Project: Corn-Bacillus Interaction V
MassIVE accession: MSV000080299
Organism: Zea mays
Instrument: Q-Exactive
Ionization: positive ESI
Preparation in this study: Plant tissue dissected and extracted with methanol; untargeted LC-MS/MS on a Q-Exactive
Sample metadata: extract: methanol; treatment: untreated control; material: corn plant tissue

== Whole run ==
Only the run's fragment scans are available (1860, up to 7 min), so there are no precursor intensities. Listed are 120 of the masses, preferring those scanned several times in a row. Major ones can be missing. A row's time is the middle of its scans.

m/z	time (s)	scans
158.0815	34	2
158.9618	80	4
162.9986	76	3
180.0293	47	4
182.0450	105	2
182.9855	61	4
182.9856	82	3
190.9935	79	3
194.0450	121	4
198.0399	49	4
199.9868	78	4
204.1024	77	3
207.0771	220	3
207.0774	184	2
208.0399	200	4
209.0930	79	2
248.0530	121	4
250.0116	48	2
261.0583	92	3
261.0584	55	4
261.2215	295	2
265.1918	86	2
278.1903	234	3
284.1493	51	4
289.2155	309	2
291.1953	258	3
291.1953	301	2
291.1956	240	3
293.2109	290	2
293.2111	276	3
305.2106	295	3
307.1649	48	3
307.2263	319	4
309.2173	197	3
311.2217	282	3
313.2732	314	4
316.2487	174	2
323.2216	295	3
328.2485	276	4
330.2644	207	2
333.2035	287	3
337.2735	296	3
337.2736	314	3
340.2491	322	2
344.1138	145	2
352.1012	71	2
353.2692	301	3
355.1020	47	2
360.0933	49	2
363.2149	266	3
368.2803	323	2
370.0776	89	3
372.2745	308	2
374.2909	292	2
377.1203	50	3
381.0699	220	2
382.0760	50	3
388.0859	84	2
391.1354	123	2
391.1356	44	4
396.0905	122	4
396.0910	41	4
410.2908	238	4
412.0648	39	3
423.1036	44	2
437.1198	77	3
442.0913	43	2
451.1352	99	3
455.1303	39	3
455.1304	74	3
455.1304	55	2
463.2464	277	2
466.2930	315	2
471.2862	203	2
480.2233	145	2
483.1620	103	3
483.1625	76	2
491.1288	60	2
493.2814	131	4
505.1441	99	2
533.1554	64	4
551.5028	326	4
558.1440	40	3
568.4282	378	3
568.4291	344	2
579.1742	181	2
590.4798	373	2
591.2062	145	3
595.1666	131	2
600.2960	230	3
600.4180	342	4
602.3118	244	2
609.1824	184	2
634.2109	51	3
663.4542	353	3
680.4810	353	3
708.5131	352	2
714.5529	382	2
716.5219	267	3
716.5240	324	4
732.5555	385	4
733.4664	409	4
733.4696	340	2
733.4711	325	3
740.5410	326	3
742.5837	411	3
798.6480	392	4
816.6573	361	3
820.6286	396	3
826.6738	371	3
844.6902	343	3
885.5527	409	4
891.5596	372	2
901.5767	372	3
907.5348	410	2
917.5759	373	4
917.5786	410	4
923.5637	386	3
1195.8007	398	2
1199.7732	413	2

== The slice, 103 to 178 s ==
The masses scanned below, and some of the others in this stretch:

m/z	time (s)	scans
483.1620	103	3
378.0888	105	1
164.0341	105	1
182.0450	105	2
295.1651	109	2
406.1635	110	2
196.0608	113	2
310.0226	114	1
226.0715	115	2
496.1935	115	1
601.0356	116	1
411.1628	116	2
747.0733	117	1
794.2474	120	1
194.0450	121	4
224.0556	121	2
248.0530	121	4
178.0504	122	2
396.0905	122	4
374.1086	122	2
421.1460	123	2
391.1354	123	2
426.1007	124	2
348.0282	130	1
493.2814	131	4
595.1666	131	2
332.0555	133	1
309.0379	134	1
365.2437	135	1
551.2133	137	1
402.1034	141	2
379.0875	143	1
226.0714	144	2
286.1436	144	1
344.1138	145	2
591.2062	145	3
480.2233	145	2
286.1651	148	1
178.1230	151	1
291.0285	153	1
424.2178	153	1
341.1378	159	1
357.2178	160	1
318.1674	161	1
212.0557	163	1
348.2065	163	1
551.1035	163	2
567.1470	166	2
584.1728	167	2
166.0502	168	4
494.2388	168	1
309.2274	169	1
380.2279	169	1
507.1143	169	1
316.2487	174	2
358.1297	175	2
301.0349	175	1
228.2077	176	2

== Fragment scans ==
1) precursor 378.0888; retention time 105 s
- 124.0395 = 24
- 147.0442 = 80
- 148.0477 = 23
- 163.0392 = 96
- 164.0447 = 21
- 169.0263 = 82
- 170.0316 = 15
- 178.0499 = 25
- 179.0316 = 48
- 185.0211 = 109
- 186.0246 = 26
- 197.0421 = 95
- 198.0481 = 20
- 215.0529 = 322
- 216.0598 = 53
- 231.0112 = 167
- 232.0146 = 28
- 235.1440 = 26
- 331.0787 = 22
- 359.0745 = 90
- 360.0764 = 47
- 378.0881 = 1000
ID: Tentatively Chlorogenic Acid, O=C(C=Cc1ccc(O)c(O)c1)OC1CC(O)(C(=O)O)CC(O)C1O (C16H18O9, [M+Na]+). The selected precursor is its M+1 isotope peak. Confidence 0.50.

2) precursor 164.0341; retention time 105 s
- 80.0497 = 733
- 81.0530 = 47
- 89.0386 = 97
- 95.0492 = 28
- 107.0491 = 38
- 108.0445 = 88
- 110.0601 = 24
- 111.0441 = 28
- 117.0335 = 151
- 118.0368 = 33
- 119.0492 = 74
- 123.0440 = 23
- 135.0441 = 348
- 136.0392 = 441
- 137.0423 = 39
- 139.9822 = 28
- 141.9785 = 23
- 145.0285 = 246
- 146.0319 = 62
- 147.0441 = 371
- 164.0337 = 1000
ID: Best ion formula, uncertain: C8H6NO3+. Confidence 0.78.
Peaks: 80.0497 = C5H6N+; 89.0386 = C7H5+; 108.0445 = C6H6NO+; 136.0392 = C7H6NO2+; 164.0337 = precursor

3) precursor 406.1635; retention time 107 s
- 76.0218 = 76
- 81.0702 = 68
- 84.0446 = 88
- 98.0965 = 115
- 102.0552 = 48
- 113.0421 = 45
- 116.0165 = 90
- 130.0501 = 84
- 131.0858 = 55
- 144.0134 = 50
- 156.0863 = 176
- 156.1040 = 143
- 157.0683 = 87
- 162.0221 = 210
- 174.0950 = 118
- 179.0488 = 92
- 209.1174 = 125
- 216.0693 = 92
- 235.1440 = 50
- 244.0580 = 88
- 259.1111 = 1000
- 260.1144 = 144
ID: C16H28N3O7S+; most likely C16H27N3O7S as [M+H]+. No structure assigned. Confidence 0.91. Class: Carboxylic acids and derivatives.
Ranked candidates for C16H27N3O7S [M+H]+: CCCC(CC=O)SCC(NC(=O)CCC(N)C(=O)O)C(=O)NCC(=O)O (37%); none of these (63%)
Peaks: 76.0218 = C2H6NS+; 81.0702 = C6H9+; 84.0446 = C4H6NO+; 98.0965 = C6H12N+; 102.0552 = C4H8NO2+; 113.0421 = C6H9S+; 116.0165 = C4H6NOS+; 130.0501 = C5H8NO3+; 131.0858 = C10H11+; 157.0683 = C8H13OS+; 162.0221 = C5H8NO3S+; 174.0950 = C8H16NOS+; 209.1174 = C12H17O3+; 216.0693 = C9H14NO3S+; 235.1440 = C13H19N2O2+; 259.1111 = C11H19N2O3S+

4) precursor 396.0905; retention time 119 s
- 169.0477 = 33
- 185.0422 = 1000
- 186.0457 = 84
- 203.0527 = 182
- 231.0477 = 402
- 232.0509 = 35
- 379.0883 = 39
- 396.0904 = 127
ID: [M+Na]+ of C15H19NO10; probably DIMBOA + O-Hex, COc1ccc2c(c1)OC(OC1OC(CO)C(O)C(O)C1O)C(=O)N2O or a near isomer. Confidence 0.86.
Peaks: 185.0422 = C6H10NaO5+; 203.0527 = C6H12NaO6+; 231.0477 = C7H12NaO7+; 396.0904 = precursor

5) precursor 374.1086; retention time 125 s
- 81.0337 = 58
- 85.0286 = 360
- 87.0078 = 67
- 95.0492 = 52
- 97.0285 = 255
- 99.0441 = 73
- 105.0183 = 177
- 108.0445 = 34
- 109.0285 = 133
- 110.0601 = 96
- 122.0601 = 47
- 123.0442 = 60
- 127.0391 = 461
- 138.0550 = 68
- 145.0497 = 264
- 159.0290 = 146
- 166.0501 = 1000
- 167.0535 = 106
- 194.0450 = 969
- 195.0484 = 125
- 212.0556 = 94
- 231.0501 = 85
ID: Elutes with scan 4, and the two masses fit one molecule, C15H19NO10, as [M+Na]+ there and [M+H]+ here. So this ion is probably C15H20NO10+.
Peaks: 81.0337 = C5H5O+; 85.0286 = C4H5O2+; 87.0078 = C3H3O3+; 95.0492 = C6H7O+; 97.0285 = C5H5O2+; 99.0441 = C5H7O2+; 105.0183 = C3H5O4+; 109.0285 = C6H5O2+; 110.0601 = C6H8NO+; 122.0601 = C7H8NO+; 123.0442 = C7H7O2+; 127.0391 = C6H7O3+; 138.0550 = C7H8NO2+; 145.0497 = C6H9O4+; 159.0290 = C6H7O5+; 166.0501 = C8H8NO3+; 194.0450 = C9H8NO4+; 212.0556 = C9H10NO5+; 231.0501 = C9H11O7+

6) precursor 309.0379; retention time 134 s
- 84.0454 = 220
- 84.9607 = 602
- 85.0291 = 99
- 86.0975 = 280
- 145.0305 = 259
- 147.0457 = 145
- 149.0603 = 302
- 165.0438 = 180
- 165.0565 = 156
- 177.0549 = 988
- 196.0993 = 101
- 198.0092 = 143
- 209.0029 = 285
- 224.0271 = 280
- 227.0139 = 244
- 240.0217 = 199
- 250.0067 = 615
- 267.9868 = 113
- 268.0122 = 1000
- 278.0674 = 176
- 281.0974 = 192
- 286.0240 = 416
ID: Low-mass fragments fit 85.0291 C4H5O2+.

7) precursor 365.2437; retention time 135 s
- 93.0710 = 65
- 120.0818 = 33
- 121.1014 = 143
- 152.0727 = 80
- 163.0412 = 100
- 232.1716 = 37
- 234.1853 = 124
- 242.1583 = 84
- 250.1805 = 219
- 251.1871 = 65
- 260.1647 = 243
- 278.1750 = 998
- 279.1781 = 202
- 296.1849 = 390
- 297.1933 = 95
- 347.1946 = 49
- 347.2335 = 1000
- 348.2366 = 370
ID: The ion is C20H33N2O4+. Confidence 0.97.
Peaks: 93.0710 = C7H9+; 121.1014 = C9H13+; 234.1853 = C15H24NO+; 250.1805 = C15H24NO2+; 260.1647 = C16H22NO2+; 278.1750 = C16H24NO3+; 296.1849 = C16H26NO4+; 347.2335 = C20H31N2O3+

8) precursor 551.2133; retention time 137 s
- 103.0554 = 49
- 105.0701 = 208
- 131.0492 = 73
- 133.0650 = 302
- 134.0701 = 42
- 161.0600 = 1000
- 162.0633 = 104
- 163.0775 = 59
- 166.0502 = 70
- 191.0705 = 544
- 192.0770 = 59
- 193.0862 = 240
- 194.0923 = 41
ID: The ion is C27H35O12+. Confidence 1.00.
Peaks: 105.0701 = C8H9+; 131.0492 = C9H7O+; 133.0650 = C9H9O+; 161.0600 = C10H9O2+; 191.0705 = C11H11O3+; 193.0862 = C11H13O3+

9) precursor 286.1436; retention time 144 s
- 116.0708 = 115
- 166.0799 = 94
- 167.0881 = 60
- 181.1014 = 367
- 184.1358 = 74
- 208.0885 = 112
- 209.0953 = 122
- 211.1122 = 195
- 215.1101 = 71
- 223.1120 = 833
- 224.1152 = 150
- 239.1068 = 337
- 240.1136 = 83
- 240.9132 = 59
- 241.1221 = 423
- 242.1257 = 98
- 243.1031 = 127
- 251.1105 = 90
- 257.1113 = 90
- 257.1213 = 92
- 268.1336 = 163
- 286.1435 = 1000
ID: C17H20NO3+; most likely C17H19NO3 as [M+H]+. No structure assigned. Confidence 0.77.
Peaks: 116.0708 = C5H10NO2+; 181.1014 = C14H13+; 208.0885 = C15H12O+•; 209.0953 = C15H13O+; 211.1122 = C15H15O+; 223.1120 = C16H15O+; 239.1068 = C16H15O2+; 241.1221 = C16H17O2+; 268.1336 = C17H18NO2+; 286.1435 = precursor

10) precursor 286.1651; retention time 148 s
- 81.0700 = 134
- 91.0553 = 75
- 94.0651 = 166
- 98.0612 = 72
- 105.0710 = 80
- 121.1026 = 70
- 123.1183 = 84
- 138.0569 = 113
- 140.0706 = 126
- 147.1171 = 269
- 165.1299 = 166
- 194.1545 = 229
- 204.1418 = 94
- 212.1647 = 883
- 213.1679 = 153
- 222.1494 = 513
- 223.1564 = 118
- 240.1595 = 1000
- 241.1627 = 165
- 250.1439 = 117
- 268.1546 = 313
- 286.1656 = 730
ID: C14H24NO5+; most likely C14H23NO5 as [M+H]+. No structure assigned. Confidence 0.94.
Peaks: 81.0700 = C6H9+; 94.0651 = C6H8N+; 140.0706 = C7H10NO2+; 147.1171 = C11H15+; 194.1545 = C12H20NO+; 212.1647 = C12H22NO2+; 222.1494 = C13H20NO2+; 223.1564 = C13H21NO2+•; 240.1595 = C13H22NO3+; 250.1439 = C14H20NO3+; 268.1546 = C14H22NO4+; 286.1656 = precursor

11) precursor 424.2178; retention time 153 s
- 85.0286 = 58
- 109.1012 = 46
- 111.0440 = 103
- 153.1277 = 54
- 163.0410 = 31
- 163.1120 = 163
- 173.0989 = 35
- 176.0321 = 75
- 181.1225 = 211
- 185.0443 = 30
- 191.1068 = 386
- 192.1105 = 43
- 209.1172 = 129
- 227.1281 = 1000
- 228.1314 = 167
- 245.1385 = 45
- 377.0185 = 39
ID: C18H34NO10+; most likely C18H30O10 as [M+NH4]+. No structure assigned. Confidence 0.96.
Peaks: 85.0286 = C4H5O2+; 109.1012 = C8H13+; 111.0440 = C6H7O2+; 153.1277 = C10H17O+; 163.1120 = C11H15O+; 181.1225 = C11H17O2+; 191.1068 = C12H15O2+; 209.1172 = C12H17O3+; 227.1281 = C12H19O4+; 245.1385 = C12H21O5+

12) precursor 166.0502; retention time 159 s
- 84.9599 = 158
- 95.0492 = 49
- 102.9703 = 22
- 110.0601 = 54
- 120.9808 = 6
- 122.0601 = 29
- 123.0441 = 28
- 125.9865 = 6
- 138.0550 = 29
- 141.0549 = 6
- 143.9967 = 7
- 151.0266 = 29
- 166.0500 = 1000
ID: The ion is C8H8NO3+. Possibly formed in the source. Confidence 0.97.
Peaks: 95.0492 = C6H7O+; 110.0601 = C6H8NO+; 122.0601 = C7H8NO+; 123.0441 = C7H7O2+; 138.0550 = C7H8NO2+; 151.0266 = C7H5NO3+•; 166.0500 = precursor

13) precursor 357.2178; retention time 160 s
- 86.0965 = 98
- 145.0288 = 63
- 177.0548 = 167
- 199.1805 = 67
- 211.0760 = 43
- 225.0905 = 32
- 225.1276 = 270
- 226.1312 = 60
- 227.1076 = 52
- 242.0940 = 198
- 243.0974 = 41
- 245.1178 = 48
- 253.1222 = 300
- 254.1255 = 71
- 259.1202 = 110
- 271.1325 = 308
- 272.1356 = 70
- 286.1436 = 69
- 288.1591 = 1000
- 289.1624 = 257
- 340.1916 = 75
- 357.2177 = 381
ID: Ion C21H29N2O3+; neutral C21H28N2O3, RDBE 9; structure open.
Peaks: 86.0965 = C5H12N+; 145.0288 = C9H5O2+; 177.0548 = C10H9O3+; 199.1805 = C11H23N2O+; 211.0760 = C14H11O2+; 225.1276 = C16H17O+; 227.1076 = C15H15O2+; 242.0940 = C15H14O3+•; 245.1178 = C15H17O3+; 253.1222 = C17H17O2+; 259.1202 = C15H17NO3+•; 271.1325 = C17H19O3+; 286.1436 = C17H20NO3+; 288.1591 = C17H22NO3+; 340.1916 = C21H26NO3+; 357.2177 = precursor

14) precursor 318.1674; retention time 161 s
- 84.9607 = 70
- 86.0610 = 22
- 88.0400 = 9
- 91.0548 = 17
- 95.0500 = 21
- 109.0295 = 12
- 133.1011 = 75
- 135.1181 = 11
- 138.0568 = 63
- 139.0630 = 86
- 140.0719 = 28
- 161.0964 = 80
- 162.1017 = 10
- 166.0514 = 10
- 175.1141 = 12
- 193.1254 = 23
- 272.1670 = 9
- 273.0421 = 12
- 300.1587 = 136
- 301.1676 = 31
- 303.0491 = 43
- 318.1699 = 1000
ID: Low-mass fragments fit 133.1011 C10H13+, 95.0500 C6H7O+, 91.0548 C7H7+, 88.0400 C3H6NO2+.

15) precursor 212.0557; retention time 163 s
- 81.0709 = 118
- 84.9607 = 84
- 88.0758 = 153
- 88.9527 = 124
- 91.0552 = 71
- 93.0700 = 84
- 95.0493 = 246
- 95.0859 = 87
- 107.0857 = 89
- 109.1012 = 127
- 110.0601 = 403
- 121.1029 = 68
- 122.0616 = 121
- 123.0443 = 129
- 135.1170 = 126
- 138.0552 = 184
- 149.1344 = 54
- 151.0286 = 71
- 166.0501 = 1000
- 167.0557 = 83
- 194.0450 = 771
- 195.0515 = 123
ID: Tentatively DIMBOA, COc1ccc2c(c1)OC(O)C(=O)N2O (C9H9NO5, [M+H]+). Confidence 0.67. Class: Benzoxazines.
Ranked candidates for C9H9NO5 [M+H]+: DIMBOA, COc1ccc2c(c1)OC(O)C(=O)N2O (67%); N-hydroxy-N-(2-hydroxy-4-methoxyphenyl)-2-oxoacetamide, COc1ccc(N(O)C(=O)C=O)c(O)c1 (5%); 4-hydroxy-7-methoxy-4-oxido-1,4-benzoxazin-4-ium-2-ol, COc1ccc2c(c1)OC(O)=C[N+]2([O-])O (4%); none of these (24%)
Peaks: 81.0709 = C6H9+; 91.0552 = C7H7+; 93.0700 = C7H9+; 95.0493 = C6H7O+; 110.0601 = C6H8NO+; 123.0443 = C7H7O2+; 138.0552 = C7H8NO2+; 166.0501 = C8H8NO3+; 194.0450 = C9H8NO4+

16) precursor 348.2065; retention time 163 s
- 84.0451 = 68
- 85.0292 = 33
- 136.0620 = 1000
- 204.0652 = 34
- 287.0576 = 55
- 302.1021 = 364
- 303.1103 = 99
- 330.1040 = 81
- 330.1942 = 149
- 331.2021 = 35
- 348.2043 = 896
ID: Low-mass fragments fit 136.0620 C5H6N5+, 84.0451 C4H6NO+. Commonly read as 136.0620 (protonated adenine), though other structures fit.

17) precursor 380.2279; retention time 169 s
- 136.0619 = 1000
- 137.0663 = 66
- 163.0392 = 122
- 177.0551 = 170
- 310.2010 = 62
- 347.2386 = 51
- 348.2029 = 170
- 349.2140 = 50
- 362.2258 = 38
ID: Best ion formula, uncertain: C17H34NO8+. Another ion of the same compound would help confirm this.

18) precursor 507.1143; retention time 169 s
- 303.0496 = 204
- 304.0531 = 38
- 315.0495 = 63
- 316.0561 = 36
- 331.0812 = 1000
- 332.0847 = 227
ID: 7-GlcA tricin, C23H22O13, [M+H]+, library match (level 2). SMILES COc1cc(-c2cc(=O)c3c(O)cc(OC4OC(C(=O)O)C(O)C(O)C4O)cc3o2)cc(OC)c1O Could also be COc1cc(-c2oc3cc(OC4OC(C(=O)O)C(O)C(O)C4O)cc(O)c3c(=O)c2OC)ccc1O. Belongs to Flavonoids.
Peaks: 315.0495 = C16H11O7+; 331.0812 = C17H15O7+

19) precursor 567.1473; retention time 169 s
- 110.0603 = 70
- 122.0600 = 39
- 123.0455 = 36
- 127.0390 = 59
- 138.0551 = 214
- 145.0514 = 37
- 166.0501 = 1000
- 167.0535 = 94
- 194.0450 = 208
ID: Low-mass fragments fit 138.0551 C7H8NO2+, 110.0603 C6H8NO+.

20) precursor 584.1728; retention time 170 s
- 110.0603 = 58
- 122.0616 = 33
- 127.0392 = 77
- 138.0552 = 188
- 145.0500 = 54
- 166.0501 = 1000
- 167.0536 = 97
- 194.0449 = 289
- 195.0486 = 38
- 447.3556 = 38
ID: Best ion formula, uncertain: C24H30N3O14+. Confidence 0.50.
Peaks: 110.0603 = C6H8NO+; 127.0392 = C6H7O3+; 138.0552 = C7H8NO2+; 145.0500 = C6H9O4+; 166.0501 = C8H8NO3+; 194.0449 = C9H8NO4+

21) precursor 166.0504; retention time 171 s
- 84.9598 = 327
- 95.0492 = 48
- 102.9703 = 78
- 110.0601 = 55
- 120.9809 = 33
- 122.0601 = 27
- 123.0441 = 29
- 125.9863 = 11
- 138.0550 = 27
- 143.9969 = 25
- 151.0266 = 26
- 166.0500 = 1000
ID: Likely calcium adduct ion: CaC2H12N3O3+. Confidence 0.59.

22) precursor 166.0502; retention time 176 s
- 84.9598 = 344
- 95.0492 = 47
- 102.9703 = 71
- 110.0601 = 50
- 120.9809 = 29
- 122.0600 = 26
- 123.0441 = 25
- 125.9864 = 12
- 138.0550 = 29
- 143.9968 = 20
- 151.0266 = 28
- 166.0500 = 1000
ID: Likely calcium adduct ion: CaC2H12N3O3+. Confidence 0.59.

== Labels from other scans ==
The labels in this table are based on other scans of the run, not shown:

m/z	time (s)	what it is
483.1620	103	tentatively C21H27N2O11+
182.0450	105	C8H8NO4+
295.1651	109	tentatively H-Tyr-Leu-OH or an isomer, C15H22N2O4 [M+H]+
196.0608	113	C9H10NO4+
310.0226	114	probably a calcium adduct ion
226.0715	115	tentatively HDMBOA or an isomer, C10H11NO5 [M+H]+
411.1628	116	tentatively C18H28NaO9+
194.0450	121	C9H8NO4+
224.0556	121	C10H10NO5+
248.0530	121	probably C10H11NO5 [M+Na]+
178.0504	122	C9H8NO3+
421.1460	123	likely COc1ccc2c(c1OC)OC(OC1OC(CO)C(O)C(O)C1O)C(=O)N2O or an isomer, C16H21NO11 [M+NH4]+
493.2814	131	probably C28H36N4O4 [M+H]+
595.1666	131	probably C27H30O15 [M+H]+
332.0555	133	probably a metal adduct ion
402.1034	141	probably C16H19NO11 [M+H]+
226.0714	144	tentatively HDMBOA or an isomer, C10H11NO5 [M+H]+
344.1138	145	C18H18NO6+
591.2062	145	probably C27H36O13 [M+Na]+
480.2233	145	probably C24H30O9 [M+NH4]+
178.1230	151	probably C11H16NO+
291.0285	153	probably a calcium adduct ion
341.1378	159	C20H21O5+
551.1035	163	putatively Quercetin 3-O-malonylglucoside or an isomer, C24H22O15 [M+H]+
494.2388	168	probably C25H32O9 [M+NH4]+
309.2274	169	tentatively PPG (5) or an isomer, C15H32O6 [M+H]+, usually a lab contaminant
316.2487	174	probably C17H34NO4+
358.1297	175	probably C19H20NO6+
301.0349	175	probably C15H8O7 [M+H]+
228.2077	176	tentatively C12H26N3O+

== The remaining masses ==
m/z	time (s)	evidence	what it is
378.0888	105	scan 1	perhaps an isotope peak of C16H18NaO9+
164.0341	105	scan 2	tentatively C8H6NO3+
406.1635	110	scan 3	probably C16H27N3O7S [M+H]+
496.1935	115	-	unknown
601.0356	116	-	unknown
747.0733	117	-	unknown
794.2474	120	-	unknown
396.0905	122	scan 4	likely DIMBOA + O-Hex or an isomer, C15H19NO10 [M+Na]+
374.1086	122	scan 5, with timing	probably [M+H]+ of the molecule that gives 396.0905 (likely DIMBOA + O-Hex or an isomer)
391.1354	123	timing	probably [M+NH4]+ of the molecule that gives 396.0905 (likely DIMBOA + O-Hex or an isomer)
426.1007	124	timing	probably [M+Na]+ of the molecule that gives 421.1460 (C16H21NO11)
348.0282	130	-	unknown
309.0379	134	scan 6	unknown
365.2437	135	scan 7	C20H33N2O4+
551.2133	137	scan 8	C27H35O12+
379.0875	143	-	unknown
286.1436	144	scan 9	probably C17H19NO3 [M+H]+
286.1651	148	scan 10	probably C14H23NO5 [M+H]+
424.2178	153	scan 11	probably C18H30O10 [M+NH4]+
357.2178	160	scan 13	C21H29N2O3+
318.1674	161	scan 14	unknown
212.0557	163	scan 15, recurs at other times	tentatively DIMBOA, C9H9NO5 [M+H]+ (perhaps background, or a peak's tail)
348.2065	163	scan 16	unknown
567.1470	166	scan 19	unknown
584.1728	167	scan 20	tentatively C24H30N3O14+
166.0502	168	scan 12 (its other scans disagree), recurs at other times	probably C8H8NO3+ (perhaps background, or a peak's tail)
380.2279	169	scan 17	tentatively C17H34NO8+
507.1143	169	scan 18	putatively 7-GlcA tricin or an isomer, C23H22O13 [M+H]+

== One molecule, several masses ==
- At 122 s, 3 masses probably come from one molecule, likely DIMBOA + O-Hex or an isomer (C15H19NO10): 396.0905 [M+Na]+, 374.1086 [M+H]+ and 391.1354 [M+NH4]+.
- At 123 s, 2 masses probably come from one molecule, likely COc1ccc2c(c1OC)OC(OC1OC(CO)C(O)C(O)C1O)C(=O)N2O or an isomer (C16H21NO11): 421.1460 [M+NH4]+ and 426.1007 [M+Na]+.